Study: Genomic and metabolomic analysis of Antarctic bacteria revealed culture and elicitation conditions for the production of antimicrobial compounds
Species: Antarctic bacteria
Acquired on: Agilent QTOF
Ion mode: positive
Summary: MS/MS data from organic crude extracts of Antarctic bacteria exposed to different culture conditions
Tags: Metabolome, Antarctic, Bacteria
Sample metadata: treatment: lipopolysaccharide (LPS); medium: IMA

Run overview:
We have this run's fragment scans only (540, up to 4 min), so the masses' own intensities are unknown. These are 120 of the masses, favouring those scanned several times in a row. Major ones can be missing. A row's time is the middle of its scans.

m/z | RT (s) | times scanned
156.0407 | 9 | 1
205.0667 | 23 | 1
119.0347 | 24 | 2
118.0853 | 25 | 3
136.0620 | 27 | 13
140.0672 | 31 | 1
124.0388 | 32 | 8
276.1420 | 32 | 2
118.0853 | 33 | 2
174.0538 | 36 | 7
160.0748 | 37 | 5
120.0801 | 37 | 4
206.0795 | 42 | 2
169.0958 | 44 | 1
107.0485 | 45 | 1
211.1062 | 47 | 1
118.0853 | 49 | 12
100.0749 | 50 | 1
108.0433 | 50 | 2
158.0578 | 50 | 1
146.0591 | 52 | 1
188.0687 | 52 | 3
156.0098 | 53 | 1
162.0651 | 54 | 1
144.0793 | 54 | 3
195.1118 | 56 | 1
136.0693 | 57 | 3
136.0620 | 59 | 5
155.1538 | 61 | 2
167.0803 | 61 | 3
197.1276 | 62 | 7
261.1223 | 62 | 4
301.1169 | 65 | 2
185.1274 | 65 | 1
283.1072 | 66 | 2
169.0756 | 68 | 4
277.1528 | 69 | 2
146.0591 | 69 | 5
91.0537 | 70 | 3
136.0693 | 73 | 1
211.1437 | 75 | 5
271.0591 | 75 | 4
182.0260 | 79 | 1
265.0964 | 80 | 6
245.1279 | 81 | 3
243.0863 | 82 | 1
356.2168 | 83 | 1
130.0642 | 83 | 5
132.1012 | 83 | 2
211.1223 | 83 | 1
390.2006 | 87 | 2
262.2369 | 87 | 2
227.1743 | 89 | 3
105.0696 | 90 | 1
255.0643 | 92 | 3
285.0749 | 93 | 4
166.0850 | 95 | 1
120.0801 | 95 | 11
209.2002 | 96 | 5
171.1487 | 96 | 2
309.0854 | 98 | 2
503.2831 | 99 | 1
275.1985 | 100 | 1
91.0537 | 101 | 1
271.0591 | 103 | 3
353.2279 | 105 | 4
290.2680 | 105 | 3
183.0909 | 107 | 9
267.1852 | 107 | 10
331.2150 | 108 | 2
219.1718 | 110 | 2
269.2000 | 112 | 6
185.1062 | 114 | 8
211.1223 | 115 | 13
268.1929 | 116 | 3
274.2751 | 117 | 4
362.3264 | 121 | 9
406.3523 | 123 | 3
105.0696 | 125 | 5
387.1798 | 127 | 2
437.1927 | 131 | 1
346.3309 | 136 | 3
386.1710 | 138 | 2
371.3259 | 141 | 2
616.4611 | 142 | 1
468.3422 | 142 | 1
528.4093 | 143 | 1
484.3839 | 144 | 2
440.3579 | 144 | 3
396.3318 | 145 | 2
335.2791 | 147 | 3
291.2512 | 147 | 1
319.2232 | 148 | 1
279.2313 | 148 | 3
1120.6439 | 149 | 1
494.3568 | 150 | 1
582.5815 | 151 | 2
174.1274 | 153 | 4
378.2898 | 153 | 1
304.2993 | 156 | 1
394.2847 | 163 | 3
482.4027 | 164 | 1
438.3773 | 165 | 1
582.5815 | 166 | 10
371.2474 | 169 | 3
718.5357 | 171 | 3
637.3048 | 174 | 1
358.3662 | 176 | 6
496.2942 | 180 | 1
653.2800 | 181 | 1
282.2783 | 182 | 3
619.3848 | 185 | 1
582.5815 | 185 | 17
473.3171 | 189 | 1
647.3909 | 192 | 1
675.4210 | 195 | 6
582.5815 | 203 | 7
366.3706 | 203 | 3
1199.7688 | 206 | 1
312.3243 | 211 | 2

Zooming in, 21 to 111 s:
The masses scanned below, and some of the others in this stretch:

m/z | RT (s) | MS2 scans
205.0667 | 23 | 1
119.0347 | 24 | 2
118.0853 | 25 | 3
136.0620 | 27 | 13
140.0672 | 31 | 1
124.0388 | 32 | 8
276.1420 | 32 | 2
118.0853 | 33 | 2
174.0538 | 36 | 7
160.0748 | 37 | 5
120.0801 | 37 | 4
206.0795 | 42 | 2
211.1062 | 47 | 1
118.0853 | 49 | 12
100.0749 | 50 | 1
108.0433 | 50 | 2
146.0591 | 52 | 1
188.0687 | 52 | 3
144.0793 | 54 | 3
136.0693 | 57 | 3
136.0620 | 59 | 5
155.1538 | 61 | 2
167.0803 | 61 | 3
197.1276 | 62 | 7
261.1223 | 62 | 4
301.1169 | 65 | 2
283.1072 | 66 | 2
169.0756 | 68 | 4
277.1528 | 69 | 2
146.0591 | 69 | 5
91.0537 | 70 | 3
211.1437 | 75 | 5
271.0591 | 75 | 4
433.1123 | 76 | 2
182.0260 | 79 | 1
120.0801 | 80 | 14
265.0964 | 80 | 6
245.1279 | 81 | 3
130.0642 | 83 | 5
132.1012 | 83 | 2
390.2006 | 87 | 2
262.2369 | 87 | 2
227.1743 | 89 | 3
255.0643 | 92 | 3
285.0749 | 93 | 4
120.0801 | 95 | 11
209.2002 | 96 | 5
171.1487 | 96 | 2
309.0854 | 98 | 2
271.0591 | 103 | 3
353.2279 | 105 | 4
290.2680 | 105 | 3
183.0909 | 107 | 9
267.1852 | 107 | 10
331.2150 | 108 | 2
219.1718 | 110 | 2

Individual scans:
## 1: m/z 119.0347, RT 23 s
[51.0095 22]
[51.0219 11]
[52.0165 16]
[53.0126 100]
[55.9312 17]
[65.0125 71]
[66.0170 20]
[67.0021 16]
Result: C5H3N4+; most likely C5H2N4 as [M+H]+. No structure assigned.
Chance of each structure for C5H2N4 [M+H]+: 1H-imidazole-4,5-dicarbonitrile, N#Cc1nc[nH]c1C#N 4%; N#CCN=C(C#N)C#N (in silico) 4%; N#CC(=N)C(=C=N)C#N (in silico) 3%; not listed 89%
Assigned peaks: 52.0165 C3H2N+ (C2HN3 lost); 53.0126 C2HN2+ (C3H2N2 lost); 65.0125 C3HN2+ (C2H2N2 lost)

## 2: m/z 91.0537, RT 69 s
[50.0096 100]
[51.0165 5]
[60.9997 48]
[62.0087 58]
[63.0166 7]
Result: Tentative composition C7H7+. This scan alone may not settle the call. Much of the strong signal is not assigned to this ion.

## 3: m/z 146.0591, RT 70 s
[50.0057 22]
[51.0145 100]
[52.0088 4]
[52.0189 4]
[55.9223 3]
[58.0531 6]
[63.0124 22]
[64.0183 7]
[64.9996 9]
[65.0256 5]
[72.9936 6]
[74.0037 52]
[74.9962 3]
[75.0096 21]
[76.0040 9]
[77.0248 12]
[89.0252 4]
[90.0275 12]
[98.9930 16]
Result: Tentative composition C9H8NO+. Much of the strong signal is not assigned to this ion.

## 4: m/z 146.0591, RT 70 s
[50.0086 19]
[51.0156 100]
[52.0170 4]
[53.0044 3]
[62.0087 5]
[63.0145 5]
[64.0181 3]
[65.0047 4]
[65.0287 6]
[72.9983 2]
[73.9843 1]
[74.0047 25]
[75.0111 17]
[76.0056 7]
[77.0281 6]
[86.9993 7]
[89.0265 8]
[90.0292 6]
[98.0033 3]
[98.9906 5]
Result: Ion formula C9H8NO+; adduct and structure open. Much of the strong signal is not assigned to this ion.

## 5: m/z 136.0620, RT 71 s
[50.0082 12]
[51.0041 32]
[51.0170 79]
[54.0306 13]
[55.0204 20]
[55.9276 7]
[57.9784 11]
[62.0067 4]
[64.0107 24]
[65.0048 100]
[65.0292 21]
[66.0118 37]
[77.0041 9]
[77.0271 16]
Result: Tentative composition C5H6N5+. This scan alone may not settle the call. Much of the strong signal is not assigned to this ion.

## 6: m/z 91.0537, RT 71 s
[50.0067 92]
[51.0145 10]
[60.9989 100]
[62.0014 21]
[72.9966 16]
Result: Tentative composition C7H7+. This scan alone may not settle the call. Much of the strong signal is not assigned to this ion.

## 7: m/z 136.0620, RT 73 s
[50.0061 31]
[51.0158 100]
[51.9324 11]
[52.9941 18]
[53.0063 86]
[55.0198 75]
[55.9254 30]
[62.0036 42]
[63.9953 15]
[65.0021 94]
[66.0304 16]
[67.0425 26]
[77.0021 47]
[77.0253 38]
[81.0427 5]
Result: Tentative composition C5H6N5+. Much of the strong signal is not assigned to this ion.

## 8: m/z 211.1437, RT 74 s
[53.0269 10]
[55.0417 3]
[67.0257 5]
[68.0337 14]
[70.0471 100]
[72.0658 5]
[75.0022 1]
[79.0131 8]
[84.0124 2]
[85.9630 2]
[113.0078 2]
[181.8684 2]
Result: Tentative composition C11H19N2O2+. Much of the strong signal is not assigned to this ion.

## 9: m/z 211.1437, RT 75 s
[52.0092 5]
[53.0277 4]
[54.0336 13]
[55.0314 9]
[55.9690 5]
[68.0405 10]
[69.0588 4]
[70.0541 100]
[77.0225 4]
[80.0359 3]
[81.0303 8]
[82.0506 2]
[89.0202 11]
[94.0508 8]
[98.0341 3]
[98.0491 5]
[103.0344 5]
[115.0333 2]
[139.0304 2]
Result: Tentative composition C11H19N2O2+. This scan alone may not settle the call. Much of the strong signal is not assigned to this ion.

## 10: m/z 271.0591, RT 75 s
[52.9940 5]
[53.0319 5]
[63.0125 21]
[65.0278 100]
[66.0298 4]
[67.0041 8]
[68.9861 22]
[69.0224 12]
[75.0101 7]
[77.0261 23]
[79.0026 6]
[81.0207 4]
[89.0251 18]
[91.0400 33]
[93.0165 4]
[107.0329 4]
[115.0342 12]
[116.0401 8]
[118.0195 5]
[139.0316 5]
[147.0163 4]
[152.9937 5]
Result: Ion formula C15H11O5+; adduct and structure open. This scan alone may not settle the call. Much of the strong signal is not assigned to this ion.

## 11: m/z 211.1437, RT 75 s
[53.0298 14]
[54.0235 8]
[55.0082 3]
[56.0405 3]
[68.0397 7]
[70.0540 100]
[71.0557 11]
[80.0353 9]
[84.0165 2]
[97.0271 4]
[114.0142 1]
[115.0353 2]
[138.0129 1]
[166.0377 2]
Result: Tentative composition C11H19N2O2+. This scan alone may not settle the call.
Assigned peaks: 97.0271 C5H5O2+

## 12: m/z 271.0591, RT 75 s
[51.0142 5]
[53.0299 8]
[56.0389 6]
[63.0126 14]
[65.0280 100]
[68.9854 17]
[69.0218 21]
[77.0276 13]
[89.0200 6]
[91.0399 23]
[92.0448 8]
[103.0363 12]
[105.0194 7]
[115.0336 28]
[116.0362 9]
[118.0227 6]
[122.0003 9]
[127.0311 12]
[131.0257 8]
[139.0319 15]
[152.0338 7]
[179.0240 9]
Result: Ion formula C15H11O5+; adduct and structure open. This scan alone may not settle the call. Much of the strong signal is not assigned to this ion.

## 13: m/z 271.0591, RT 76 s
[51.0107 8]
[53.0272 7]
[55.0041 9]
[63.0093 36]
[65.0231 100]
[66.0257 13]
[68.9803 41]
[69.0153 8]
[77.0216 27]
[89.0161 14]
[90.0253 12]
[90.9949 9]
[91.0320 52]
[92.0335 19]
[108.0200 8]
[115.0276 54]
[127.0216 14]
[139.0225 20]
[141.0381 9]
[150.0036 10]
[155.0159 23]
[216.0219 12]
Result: Tentative composition C15H11O5+. This scan alone may not settle the call. Much of the strong signal is not assigned to this ion.

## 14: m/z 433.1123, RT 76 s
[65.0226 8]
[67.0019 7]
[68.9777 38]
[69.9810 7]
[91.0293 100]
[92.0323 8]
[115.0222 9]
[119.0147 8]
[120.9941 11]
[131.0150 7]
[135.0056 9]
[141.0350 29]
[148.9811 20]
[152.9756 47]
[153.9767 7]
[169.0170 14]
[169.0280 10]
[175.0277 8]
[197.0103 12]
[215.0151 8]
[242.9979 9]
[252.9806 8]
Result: Ion formula C21H21O10+; adduct and structure open. This scan alone may not settle the call. Much of the strong signal is not assigned to this ion.

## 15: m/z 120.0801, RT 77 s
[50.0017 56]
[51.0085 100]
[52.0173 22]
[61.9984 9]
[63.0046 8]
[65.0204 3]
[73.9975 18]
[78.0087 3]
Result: Ion formula C8H10N+; adduct and structure open. This scan alone may not settle the call. Much of the strong signal is not assigned to this ion.

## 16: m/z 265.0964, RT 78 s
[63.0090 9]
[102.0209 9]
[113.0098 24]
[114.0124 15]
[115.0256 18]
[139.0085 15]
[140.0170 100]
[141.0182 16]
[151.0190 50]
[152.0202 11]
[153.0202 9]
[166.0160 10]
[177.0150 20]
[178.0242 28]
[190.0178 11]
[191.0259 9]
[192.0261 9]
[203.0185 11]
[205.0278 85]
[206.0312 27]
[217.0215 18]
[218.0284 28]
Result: Tentative composition C16H13N2O2+. This scan alone may not settle the call. Much of the strong signal is not assigned to this ion.

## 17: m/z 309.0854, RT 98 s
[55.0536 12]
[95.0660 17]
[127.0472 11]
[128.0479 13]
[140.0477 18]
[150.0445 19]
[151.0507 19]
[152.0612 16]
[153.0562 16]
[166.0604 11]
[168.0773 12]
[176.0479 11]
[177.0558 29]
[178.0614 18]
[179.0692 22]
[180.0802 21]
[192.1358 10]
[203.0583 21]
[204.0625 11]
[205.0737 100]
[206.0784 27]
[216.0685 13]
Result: C17H13N2O4+; most likely C17H12N2O4 as [M+H]+. No structure assigned.
Chance of each structure for C17H12N2O4 [M+H]+: Flazin, O=C(O)c1cc2c([nH]c3ccccc32)c(-c2ccc(CO)o2)n1 36%; O=C(O)C(=Cc1c[nH]c2ncccc12)c1ccc2c(c1)OCO2 4%; not listed 60%
Assigned peaks: 128.0479 C9H6N+; 140.0477 C10H6N+; 151.0507 C7H7N2O2+; 177.0558 C10H9O3+; 180.0802 C13H10N+; 205.0737 C14H9N2+

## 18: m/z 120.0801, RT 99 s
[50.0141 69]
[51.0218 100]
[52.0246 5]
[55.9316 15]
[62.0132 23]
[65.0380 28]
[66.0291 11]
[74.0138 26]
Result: Ion formula C8H10N+; adduct and structure open.
Assigned peaks: 51.0218 C4H3+ (C4H7N lost); 65.0380 C5H5+ (C3H5N lost)

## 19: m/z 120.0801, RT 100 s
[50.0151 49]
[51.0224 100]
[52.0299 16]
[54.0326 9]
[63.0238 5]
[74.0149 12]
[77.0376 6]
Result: Ion formula C8H10N+; adduct and structure open.
Assigned peaks: 51.0224 C4H3+ (C4H7N lost); 54.0326 C3H4N+ (C5H6 lost); 63.0238 C5H3+ (C3H7N lost); 77.0376 C6H5+ (C2H5N lost)

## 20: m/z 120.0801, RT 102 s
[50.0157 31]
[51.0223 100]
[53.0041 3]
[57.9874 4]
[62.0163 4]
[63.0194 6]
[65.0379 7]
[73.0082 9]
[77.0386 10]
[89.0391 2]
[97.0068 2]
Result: Ion formula C8H10N+; adduct and structure open.
Assigned peaks: 51.0223 C4H3+ (C4H7N lost); 65.0379 C5H5+ (C3H5N lost); 77.0386 C6H5+ (C2H5N lost)

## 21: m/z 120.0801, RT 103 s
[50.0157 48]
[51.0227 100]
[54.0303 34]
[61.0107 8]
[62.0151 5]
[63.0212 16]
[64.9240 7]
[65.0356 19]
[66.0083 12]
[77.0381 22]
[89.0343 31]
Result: Ion formula C8H10N+; adduct and structure open.
Assigned peaks: 51.0227 C4H3+ (C4H7N lost); 63.0212 C5H3+ (C3H7N lost); 77.0381 C6H5+ (C2H5N lost)

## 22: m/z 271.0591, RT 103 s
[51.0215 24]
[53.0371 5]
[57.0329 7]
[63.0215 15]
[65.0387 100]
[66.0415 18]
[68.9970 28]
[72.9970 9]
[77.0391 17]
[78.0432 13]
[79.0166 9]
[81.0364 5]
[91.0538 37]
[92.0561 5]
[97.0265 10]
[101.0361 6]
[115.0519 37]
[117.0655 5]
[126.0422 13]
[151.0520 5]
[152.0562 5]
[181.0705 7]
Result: Ion formula C15H11O5+; adduct and structure open.
Assigned peaks: 51.0215 C4H3+; 53.0371 C4H5+; 57.0329 C3H5O+; 63.0215 C5H3+; 65.0387 C5H5+; 68.9970 C3HO2+; 77.0391 C6H5+; 79.0166 C5H3O+; 91.0538 C7H7+; 97.0265 C5H5O2+

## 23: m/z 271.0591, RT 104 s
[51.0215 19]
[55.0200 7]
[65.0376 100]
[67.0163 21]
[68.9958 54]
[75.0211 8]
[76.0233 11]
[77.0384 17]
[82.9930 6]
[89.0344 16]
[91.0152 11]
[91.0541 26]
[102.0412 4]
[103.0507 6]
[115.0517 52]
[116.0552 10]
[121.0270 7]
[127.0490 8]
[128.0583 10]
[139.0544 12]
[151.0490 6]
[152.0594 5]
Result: Ion formula C15H11O5+; adduct and structure open.
Assigned peaks: 51.0215 C4H3+; 65.0376 C5H5+; 67.0163 C4H3O+; 68.9958 C3HO2+; 77.0384 C6H5+; 91.0541 C7H7+; 121.0270 C7H5O2+; 139.0544 C11H7+

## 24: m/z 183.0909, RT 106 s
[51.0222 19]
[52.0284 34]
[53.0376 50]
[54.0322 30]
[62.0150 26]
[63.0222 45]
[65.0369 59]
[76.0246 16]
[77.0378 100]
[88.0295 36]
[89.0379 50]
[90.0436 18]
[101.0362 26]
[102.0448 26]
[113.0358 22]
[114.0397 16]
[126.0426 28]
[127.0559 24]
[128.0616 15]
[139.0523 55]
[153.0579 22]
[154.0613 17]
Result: C12H11N2+; most likely C12H10N2 as [M+H]+. No structure assigned.
Chance of each structure for C12H10N2 [M+H]+: 5,10-dihydrophenazine, c1ccc2c(c1)Nc1ccccc1N2 7%; 9H-carbazol-3-amine, Nc1ccc2[nH]c3ccccc3c2c1 5%; not listed 88%
Assigned peaks: 51.0222 C4H3+; 53.0376 C4H5+; 54.0322 C3H4N+; 63.0222 C5H3+; 65.0369 C5H5+; 77.0378 C6H5+; 89.0379 C7H5+ (C5H6N2 lost); 139.0523 C11H7+ (CH4N2 lost)

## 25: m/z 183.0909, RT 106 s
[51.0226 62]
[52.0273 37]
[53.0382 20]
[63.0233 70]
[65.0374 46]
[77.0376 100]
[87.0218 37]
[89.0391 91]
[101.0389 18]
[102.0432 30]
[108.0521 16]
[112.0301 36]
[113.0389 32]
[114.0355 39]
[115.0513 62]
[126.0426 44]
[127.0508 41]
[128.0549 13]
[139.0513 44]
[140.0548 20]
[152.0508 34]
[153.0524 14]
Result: C12H11N2+; most likely C12H10N2 as [M+H]+. No structure assigned.
Chance of each structure for C12H10N2 [M+H]+: 5,10-dihydrophenazine, c1ccc2c(c1)Nc1ccccc1N2 7%; 9H-carbazol-3-amine, Nc1ccc2[nH]c3ccccc3c2c1 5%; not listed 88%
Assigned peaks: 51.0226 C4H3+; 53.0382 C4H5+; 63.0233 C5H3+; 65.0374 C5H5+; 77.0376 C6H5+; 89.0391 C7H5+ (C5H6N2 lost); 101.0389 C8H5+ (C4H6N2 lost); 113.0389 C9H5+ (C3H6N2 lost)

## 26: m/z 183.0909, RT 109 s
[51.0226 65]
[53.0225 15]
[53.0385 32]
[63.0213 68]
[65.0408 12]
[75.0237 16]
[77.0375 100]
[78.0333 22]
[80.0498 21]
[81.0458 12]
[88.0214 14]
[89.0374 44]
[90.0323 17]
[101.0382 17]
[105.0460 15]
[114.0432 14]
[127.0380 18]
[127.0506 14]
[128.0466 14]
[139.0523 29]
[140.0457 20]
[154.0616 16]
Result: C12H11N2+; most likely C12H10N2 as [M+H]+. No structure assigned.
Chance of each structure for C12H10N2 [M+H]+: 5,10-dihydrophenazine, c1ccc2c(c1)Nc1ccccc1N2 20%; 9H-carbazol-3-amine, Nc1ccc2[nH]c3ccccc3c2c1 5%; not listed 75%
Assigned peaks: 51.0226 C4H3+; 53.0385 C4H5+; 63.0213 C5H3+; 77.0375 C6H5+; 78.0333 C5H4N+; 80.0498 C5H6N+; 81.0458 C4H5N2+; 89.0374 C7H5+ (C5H6N2 lost); 90.0323 C6H4N+ (C6H7N lost); 101.0382 C8H5+ (C4H6N2 lost); 105.0460 C6H5N2+ (C6H6 lost); 139.0523 C11H7+ (CH4N2 lost)

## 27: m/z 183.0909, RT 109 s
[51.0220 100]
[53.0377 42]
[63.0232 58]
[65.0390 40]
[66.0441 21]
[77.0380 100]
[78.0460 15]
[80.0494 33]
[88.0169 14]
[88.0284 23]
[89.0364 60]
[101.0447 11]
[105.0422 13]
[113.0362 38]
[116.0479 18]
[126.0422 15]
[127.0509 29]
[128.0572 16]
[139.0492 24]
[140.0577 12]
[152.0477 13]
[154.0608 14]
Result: C12H11N2+; most likely C12H10N2 as [M+H]+. No structure assigned.
Assigned peaks: 51.0220 C4H3+; 53.0377 C4H5+; 63.0232 C5H3+; 65.0390 C5H5+; 77.0380 C6H5+; 80.0494 C5H6N+; 116.0479 C8H6N+ (C4H5N lost); 152.0477 C11H6N+ (CH5N lost)

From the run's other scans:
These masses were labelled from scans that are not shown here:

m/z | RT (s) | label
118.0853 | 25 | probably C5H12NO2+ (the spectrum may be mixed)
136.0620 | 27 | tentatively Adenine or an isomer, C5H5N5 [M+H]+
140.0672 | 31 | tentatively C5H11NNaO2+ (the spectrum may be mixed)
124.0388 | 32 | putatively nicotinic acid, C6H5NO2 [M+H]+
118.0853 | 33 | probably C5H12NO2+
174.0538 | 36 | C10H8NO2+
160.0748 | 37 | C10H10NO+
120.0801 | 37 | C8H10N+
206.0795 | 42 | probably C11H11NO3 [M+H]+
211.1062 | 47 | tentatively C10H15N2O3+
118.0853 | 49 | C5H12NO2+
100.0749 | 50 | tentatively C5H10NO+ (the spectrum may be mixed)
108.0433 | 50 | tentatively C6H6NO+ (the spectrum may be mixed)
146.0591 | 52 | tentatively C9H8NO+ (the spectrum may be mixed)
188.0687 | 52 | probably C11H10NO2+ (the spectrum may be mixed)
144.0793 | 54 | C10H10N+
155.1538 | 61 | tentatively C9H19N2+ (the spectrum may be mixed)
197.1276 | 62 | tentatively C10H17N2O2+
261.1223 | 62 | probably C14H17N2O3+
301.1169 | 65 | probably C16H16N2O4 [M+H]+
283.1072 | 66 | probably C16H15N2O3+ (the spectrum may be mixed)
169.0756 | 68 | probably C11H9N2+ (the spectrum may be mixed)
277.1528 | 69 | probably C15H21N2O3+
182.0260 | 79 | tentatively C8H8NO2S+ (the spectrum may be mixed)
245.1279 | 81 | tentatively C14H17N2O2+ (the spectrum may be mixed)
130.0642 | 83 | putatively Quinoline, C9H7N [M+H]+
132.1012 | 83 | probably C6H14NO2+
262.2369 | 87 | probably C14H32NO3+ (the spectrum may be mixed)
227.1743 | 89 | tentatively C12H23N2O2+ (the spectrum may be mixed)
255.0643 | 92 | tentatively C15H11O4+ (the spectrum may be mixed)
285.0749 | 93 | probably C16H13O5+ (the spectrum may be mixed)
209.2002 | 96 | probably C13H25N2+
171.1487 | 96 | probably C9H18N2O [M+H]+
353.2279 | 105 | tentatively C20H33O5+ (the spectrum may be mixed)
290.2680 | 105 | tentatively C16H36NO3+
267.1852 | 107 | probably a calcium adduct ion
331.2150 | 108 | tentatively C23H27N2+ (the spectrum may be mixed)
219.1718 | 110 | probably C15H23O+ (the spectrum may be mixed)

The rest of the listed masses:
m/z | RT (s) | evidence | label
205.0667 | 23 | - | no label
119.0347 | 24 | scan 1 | probably C5H2N4 [M+H]+
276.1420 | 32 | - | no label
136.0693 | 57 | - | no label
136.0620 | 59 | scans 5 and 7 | tentatively C5H6N5+ (the spectrum may be mixed)
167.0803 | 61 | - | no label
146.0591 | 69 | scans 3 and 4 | tentatively C9H8NO+ (the spectrum may be mixed)
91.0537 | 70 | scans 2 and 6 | tentatively C7H7+ (the spectrum may be mixed)
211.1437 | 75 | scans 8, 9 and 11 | tentatively C11H19N2O2+ (the spectrum may be mixed)
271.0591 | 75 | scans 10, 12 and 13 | probably C15H11O5+ (the spectrum may be mixed)
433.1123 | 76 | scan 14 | probably C21H21O10+ (the spectrum may be mixed)
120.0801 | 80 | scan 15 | probably C8H10N+ (the spectrum may be mixed)
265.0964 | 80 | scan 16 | tentatively C16H13N2O2+ (the spectrum may be mixed)
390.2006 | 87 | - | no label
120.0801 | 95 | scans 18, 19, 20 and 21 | C8H10N+
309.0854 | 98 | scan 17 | probably C17H12N2O4 [M+H]+
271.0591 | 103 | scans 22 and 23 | C15H11O5+
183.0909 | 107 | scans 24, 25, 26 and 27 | probably C12H10N2 [M+H]+